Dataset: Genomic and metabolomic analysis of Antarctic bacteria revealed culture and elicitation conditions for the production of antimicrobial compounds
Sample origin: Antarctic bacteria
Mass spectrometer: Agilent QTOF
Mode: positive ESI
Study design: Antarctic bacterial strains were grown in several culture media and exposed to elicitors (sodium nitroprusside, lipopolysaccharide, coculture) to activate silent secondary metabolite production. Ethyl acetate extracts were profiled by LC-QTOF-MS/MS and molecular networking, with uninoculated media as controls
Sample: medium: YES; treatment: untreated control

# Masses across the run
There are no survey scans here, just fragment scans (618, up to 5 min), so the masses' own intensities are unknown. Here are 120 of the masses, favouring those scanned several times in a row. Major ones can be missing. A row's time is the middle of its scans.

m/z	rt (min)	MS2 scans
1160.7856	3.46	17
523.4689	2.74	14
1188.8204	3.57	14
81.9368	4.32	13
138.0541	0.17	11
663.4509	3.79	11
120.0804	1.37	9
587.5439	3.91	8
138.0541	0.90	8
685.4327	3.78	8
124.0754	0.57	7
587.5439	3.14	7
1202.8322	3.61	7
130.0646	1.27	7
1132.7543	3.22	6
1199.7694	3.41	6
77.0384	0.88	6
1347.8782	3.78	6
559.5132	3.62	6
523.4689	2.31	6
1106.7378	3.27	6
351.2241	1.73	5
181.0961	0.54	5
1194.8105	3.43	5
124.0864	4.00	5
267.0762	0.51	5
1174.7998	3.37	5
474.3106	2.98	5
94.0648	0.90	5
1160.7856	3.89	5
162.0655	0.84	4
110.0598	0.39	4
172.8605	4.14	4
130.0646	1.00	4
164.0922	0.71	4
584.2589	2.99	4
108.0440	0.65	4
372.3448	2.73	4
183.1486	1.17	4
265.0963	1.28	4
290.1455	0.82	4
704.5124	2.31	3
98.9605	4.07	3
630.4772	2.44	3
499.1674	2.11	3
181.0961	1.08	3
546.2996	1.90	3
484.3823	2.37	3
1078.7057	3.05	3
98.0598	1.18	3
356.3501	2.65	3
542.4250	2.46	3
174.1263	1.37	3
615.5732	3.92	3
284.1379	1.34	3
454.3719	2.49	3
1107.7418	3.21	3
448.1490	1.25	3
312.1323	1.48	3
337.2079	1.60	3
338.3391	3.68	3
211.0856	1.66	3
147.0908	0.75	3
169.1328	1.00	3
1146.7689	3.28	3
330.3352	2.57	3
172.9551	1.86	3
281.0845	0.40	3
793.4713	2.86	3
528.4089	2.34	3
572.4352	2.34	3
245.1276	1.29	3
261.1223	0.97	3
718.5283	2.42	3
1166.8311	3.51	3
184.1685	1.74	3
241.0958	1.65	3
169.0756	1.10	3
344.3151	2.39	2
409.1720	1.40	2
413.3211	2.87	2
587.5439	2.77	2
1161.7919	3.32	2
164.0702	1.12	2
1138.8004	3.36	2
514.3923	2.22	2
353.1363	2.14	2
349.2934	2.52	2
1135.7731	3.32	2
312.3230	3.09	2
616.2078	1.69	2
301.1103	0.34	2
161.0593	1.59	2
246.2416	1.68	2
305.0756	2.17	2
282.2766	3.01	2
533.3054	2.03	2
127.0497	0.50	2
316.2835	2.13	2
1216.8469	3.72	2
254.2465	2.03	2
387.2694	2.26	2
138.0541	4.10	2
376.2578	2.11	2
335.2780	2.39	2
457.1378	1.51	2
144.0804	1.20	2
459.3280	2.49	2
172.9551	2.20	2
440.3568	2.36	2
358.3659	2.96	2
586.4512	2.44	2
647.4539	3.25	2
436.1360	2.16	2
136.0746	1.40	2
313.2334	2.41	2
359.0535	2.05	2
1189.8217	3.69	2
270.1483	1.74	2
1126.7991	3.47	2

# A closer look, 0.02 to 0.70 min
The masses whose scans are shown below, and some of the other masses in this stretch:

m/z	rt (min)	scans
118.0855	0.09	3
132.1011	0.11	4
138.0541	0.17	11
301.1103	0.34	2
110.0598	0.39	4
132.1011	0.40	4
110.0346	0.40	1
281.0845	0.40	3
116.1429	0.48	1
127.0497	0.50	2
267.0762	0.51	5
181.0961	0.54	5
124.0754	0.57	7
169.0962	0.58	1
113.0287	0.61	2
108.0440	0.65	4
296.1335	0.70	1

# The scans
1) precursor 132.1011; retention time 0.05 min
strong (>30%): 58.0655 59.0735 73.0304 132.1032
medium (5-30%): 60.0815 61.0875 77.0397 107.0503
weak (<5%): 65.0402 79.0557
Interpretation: Small ions: 60.0815 C3H10N+, 58.0655 C3H8N+.

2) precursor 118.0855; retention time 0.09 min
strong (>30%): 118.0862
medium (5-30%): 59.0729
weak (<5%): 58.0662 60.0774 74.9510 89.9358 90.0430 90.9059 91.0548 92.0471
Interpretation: Ion formula probably C5H12NO2+. Confidence 0.78.
Peak formulas, by exact mass: 58.0662 C3H8N+ (loss of C2H4O2); 118.0862 precursor

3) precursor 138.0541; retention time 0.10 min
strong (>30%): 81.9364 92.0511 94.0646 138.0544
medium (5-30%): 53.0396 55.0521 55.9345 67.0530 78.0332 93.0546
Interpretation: The ion is C7H8NO2+.

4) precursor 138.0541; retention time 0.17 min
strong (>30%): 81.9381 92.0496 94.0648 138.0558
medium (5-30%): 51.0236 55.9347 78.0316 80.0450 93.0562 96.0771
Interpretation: The ion is C7H8NO2+.

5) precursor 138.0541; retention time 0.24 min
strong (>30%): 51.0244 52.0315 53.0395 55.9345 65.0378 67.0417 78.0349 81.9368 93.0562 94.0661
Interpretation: The ion is C7H8NO2+. Confidence 1.00. Class: Pyridines and derivatives.
Peak formulas, by exact mass: 51.0244 C4H3+ (loss of C3H5NO2); 53.0395 C4H5+ (loss of C3H3NO2); 65.0378 C5H5+ (loss of C2H3NO2); 78.0349 C5H4N+ (loss of C2H4O2); 94.0661 C6H8N+ (loss of CO2)

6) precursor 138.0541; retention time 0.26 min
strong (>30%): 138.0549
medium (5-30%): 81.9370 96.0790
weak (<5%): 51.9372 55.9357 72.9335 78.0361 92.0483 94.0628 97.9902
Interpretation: Ion formula probably C7H8NO2+.

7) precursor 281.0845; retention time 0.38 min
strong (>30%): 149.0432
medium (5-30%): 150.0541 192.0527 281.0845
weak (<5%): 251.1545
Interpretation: [M+Na]+ of C9H14N4O5; best candidate, uncertain: Acadesine, NC(=O)c1ncn(C2OC(CO)C(O)C2O)c1N. Confidence 0.61.
Peak formulas, by exact mass: 149.0432 C4H6N4NaO+; 150.0541 C8H8NO2+; 281.0845 precursor

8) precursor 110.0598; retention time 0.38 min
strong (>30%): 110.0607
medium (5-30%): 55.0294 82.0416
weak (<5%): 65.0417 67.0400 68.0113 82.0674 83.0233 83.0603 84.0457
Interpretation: The ion is C6H8NO+. This scan alone may not settle the call.

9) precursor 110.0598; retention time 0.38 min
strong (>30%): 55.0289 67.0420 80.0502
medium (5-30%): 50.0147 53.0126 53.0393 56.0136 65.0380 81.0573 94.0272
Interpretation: C6H8NO+; most likely C6H7NO as [M+H]+. No structure assigned. Confidence 0.95. Class: Pyridines and derivatives.
Ranked candidates for C6H7NO [M+H]+: 6-Methyl-3-hydroxypyridine, Cc1ccc(O)cn1: 0.17; 3-Hydroxy-2-methylpyridine, Cc1ncccc1O: 0.03; not listed: 0.80
Peak formulas, by exact mass: 53.0393 C4H5+ (loss of C2H3NO); 56.0136 C2H2NO+ (loss of C4H6); 65.0380 C5H5+ (loss of CH3NO); 80.0502 C5H6N+ (loss of CH2O); 94.0272 C5H4NO+ (loss of CH4)

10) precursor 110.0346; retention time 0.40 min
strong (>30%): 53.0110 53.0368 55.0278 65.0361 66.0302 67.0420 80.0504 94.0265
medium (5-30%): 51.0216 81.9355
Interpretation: Ion formula probably C4H4N3O+. This scan alone may not settle the call. Some main peaks are unassigned, so the spectrum may be mixed.

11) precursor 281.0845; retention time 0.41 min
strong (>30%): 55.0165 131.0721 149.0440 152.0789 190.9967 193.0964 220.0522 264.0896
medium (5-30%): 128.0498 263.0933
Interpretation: Neutral losses: C5H8O4 to 149.0440. Small ions: 128.0498 C9H6N+, 55.0165 C3H3O+.

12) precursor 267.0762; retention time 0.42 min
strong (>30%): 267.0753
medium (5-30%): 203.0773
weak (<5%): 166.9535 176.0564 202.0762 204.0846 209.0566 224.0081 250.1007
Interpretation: Ion formula probably C10H16N2NaO3S+. Confidence 0.70.
Ranked candidates for C10H16N2O3S [M+Na]+: Cyclo(L-Pro-OMet), C[S+]([O-])CCC1NC(=O)C2CCCN2C1=O: 0.41; not listed: 0.59
Peak formulas, by exact mass: 203.0773 C9H12N2NaO2+ (loss of CH4OS); 267.0753 precursor

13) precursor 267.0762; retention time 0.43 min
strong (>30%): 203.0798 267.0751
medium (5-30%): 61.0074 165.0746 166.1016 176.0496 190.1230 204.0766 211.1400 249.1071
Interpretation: Ion formula probably C10H16N2NaO3S+. This scan alone may not settle the call. Confidence 0.69.
Ranked candidates for C10H16N2O3S [M+Na]+: Cyclo(L-Pro-OMet), C[S+]([O-])CCC1NC(=O)C2CCCN2C1=O: 0.26; not listed: 0.74
Peak formulas, by exact mass: 176.0496 C8H11NNaS+ (loss of C2H5NO3); 267.0751 precursor

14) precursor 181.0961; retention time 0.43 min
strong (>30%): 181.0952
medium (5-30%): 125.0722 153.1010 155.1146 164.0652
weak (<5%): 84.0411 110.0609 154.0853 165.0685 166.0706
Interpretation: Ion formula probably C9H13N2O2+.

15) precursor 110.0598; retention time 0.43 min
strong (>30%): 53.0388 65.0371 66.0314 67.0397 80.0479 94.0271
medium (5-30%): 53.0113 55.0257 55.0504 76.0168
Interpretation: The ion is C6H8NO+. This scan alone may not settle the call. Some main peaks are unassigned, so the spectrum may be mixed.

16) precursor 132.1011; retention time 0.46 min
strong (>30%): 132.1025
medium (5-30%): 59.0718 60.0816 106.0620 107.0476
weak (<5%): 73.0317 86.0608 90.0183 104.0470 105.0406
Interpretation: C6H14NO2+; most likely C6H13NO2 as [M+H]+. No structure assigned.

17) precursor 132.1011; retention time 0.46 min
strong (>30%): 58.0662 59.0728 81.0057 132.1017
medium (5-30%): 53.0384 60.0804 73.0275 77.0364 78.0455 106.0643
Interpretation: C6H14NO2+; most likely C6H13NO2 as [M+H]+. No structure assigned. Confidence 0.80.
Peak formulas, by exact mass: 53.0384 C4H5+; 58.0662 C3H8N+ (loss of C3H6O2); 60.0804 C3H10N+ (loss of C3H4O2); 73.0275 C3H5O2+ (loss of C3H9N); 132.1017 precursor

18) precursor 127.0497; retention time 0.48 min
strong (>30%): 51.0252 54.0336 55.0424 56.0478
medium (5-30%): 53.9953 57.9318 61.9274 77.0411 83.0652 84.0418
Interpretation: C5H7N2O2+; most likely C5H6N2O2 as [M+H]+. No structure assigned. Confidence 0.92.
Ranked candidates for C5H6N2O2 [M+H]+: Thymine, Cc1cnc(O)nc1O: 0.22; 3-amino-1,5-dihydropyridine-2,6-dione, NC1=CCC(=O)NC1=O: 0.06; not listed: 0.72
Peak formulas, by exact mass: 54.0336 C3H4N+ (loss of C2H3NO2); 56.0478 C3H6N+ (loss of C2HNO2)

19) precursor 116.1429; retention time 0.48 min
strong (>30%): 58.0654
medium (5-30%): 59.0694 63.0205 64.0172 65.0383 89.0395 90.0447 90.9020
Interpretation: The ion is C7H18N+. Confidence 1.00. Class: Organonitrogen compounds.
Ranked candidates for C7H18N [M]+: butyl(trimethyl)azanium, CCCC[N+](C)(C)C: 0.13; not listed: 0.87
Peak formulas, by exact mass: 58.0654 C3H8N+ (loss of C4H10)

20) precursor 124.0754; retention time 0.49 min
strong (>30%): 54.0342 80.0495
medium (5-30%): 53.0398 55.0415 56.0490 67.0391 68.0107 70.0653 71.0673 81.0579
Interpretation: C7H10NO+; most likely C7H9NO as [M+H]+. No structure assigned. Confidence 0.87.
Peak formulas, by exact mass: 53.0398 C4H5+ (loss of C3H5NO); 54.0342 C3H4N+ (loss of C4H6O); 56.0490 C3H6N+ (loss of C4H4O); 70.0653 C4H8N+ (loss of C3H2O); 80.0495 C5H6N+ (loss of C2H4O)

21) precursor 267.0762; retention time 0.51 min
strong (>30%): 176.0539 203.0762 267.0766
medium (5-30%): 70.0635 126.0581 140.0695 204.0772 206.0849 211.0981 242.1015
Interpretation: Ion formula probably C10H16N2NaO3S+. This scan alone may not settle the call.

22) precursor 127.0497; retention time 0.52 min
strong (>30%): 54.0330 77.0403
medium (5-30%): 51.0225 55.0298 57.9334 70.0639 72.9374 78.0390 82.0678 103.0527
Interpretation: Ion formula probably C5H7N2O2+. Some main peaks are unassigned, so the spectrum may be mixed.

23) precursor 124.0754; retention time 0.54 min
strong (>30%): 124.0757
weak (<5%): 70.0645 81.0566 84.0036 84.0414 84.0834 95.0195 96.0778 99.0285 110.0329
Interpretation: The ion is C7H10NO+.

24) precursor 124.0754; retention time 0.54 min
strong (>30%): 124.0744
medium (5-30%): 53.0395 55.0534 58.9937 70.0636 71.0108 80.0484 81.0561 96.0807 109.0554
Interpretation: C7H10NO+; most likely C7H9NO as [M+H]+. No structure assigned. Confidence 0.77.
Ranked candidates for C7H9NO [M+H]+: 2,6-dimethyl-1H-pyridin-4-one, Cc1cc(=O)cc(C)[nH]1: 0.14; not listed: 0.86
Peak formulas, by exact mass: 53.0395 C4H5+ (loss of C3H5NO); 55.0534 C4H7+ (loss of C3H3NO); 70.0636 C4H8N+ (loss of C3H2O); 80.0484 C5H6N+ (loss of C2H4O); 96.0807 C6H10N+ (loss of CO)

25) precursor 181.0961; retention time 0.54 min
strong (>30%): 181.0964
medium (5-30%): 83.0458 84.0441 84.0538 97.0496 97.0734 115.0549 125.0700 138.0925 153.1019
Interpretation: Ion formula probably C9H13N2O2+.

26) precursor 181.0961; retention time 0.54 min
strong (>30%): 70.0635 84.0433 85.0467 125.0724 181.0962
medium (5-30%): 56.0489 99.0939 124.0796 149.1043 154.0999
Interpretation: Ion formula probably C9H13N2O2+.

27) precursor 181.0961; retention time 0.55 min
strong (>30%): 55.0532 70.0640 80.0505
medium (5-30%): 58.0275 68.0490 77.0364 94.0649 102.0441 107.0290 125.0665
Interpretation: Ion formula probably C9H13N2O2+. Confidence 0.82.
Peak formulas, by exact mass: 55.0532 C4H7+; 58.0275 C2H4NO+; 68.0490 C4H6N+; 70.0640 C4H8N+; 80.0505 C5H6N+; 94.0649 C6H8N+ (loss of C3H5NO2)

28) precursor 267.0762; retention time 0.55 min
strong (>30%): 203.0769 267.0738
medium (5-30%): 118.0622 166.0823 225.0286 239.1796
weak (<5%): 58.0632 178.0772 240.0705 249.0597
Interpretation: Ion formula probably C10H16N2NaO3S+. This scan alone may not settle the call. Confidence 0.69.
Ranked candidates for C10H16N2O3S [M+Na]+: Cyclo(L-Pro-OMet), C[S+]([O-])CCC1NC(=O)C2CCCN2C1=O: 0.26; not listed: 0.74
Peak formulas, by exact mass: 118.0622 C6H9NNa+; 166.0823 C7H13NNaO2+; 203.0769 C9H12N2NaO2+ (loss of CH4OS); 225.0286 C7H10N2NaO3S+ (loss of C3H6); 267.0738 precursor

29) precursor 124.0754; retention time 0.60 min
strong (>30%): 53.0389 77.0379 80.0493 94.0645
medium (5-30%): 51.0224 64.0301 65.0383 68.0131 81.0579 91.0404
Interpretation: C7H10NO+; most likely C7H9NO as [M+H]+. No structure assigned. This scan alone may not settle the call. Confidence 0.92.
Ranked candidates for C7H9NO [M+H]+: 3,5-dimethyl-3H-pyridin-4-one, CC1=CN=CC(C)C1=O: 0.16; 2,3-dimethyl-3H-pyridin-4-one, CC1=NC=CC(=O)C1C: 0.12; 2,4-dimethyl-2H-pyridin-3-one, CC1=CC=NC(C)C1=O: 0.11; not listed: 0.61
Peak formulas, by exact mass: 51.0224 C4H3+ (loss of C3H7NO); 53.0389 C4H5+ (loss of C3H5NO); 65.0383 C5H5+ (loss of C2H5NO); 68.0131 C3H2NO+ (loss of C4H8); 77.0379 C6H5+ (loss of CH5NO); 80.0493 C5H6N+ (loss of C2H4O); 94.0645 C6H8N+ (loss of CH2O)

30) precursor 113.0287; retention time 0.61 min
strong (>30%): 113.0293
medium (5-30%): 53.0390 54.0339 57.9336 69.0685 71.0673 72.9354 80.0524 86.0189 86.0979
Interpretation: Neutral losses: HCN to 86.0189. Small ions: 54.0339 C3H4N+, 53.0390 C4H5+.

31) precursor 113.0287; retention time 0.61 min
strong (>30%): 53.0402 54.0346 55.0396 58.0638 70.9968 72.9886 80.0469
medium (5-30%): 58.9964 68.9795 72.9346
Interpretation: Neutral losses: 3 H2O to 58.9964. Small ions: 54.0346 C3H4N+.

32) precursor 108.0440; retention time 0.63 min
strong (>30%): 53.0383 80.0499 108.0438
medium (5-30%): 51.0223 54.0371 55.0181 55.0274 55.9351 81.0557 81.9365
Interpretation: C6H6NO+; most likely C6H5NO as [M+H]+. No structure assigned. This scan alone may not settle the call. Confidence 0.81.
Ranked candidates for C6H5NO [M+H]+: C=C1C=CN=CC1=O (in silico): 0.05; 5-methylidenepyridin-2-one, C=C1C=CC(=O)N=C1: 0.04; 3-methylidenepyridin-4-one, C=C1C=NC=CC1=O: 0.03; not listed: 0.88
Peak formulas, by exact mass: 51.0223 C4H3+ (loss of C2H3NO); 53.0383 C4H5+ (loss of C2HNO); 55.0181 C3H3O+ (loss of C3H3N); 80.0499 C5H6N+ (loss of CO); 108.0438 precursor

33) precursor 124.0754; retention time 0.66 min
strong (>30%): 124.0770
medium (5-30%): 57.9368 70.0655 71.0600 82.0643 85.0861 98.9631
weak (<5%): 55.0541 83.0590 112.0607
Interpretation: Neutral losses: C2H2O to 82.0643. Small ions: 70.0655 C4H8N+, 55.0541 C4H7+.

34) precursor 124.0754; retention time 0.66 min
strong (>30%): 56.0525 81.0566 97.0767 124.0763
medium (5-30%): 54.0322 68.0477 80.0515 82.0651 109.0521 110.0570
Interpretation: C7H10NO+; most likely C7H9NO as [M+H]+. No structure assigned.

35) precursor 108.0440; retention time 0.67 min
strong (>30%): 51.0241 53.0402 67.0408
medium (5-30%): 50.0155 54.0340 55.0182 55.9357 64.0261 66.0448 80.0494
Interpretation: C6H6NO+; most likely C6H5NO as [M+H]+. No structure assigned. Confidence 0.84.
Ranked candidates for C6H5NO [M+H]+: C=C1C=CN=CC1=O (in silico): 0.05; 5-methylidenepyridin-2-one, C=C1C=CC(=O)N=C1: 0.04; 3-methylidenepyridin-4-one, C=C1C=NC=CC1=O: 0.04; not listed: 0.87
Peak formulas, by exact mass: 51.0241 C4H3+ (loss of C2H3NO); 54.0340 C3H4N+ (loss of C3H2O); 55.0182 C3H3O+ (loss of C3H3N); 80.0494 C5H6N+ (loss of CO)

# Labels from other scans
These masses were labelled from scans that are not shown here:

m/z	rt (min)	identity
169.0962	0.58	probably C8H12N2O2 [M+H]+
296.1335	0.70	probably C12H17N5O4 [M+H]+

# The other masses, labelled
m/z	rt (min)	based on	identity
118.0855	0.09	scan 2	tentatively C5H12NO2+
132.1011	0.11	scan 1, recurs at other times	unlabelled (perhaps background, or a peak's tail)
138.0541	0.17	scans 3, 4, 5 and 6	probably C7H8NO2+
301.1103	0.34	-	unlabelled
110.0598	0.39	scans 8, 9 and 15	probably C6H7NO [M+H]+
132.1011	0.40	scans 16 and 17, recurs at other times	probably C6H13NO2 [M+H]+ (perhaps background, or a peak's tail)
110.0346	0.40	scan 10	tentatively C4H4N3O+ (the spectrum may be mixed)
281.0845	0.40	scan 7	tentatively Acadesine, C9H14N4O5 [M+Na]+
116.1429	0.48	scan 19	C7H18N+
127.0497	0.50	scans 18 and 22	probably C5H6N2O2 [M+H]+
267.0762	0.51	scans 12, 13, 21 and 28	tentatively C10H16N2NaO3S+
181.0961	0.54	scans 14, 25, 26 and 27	tentatively C9H13N2O2+
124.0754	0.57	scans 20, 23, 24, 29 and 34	probably C7H9NO [M+H]+
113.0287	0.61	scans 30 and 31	unlabelled
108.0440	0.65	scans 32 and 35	probably C6H5NO [M+H]+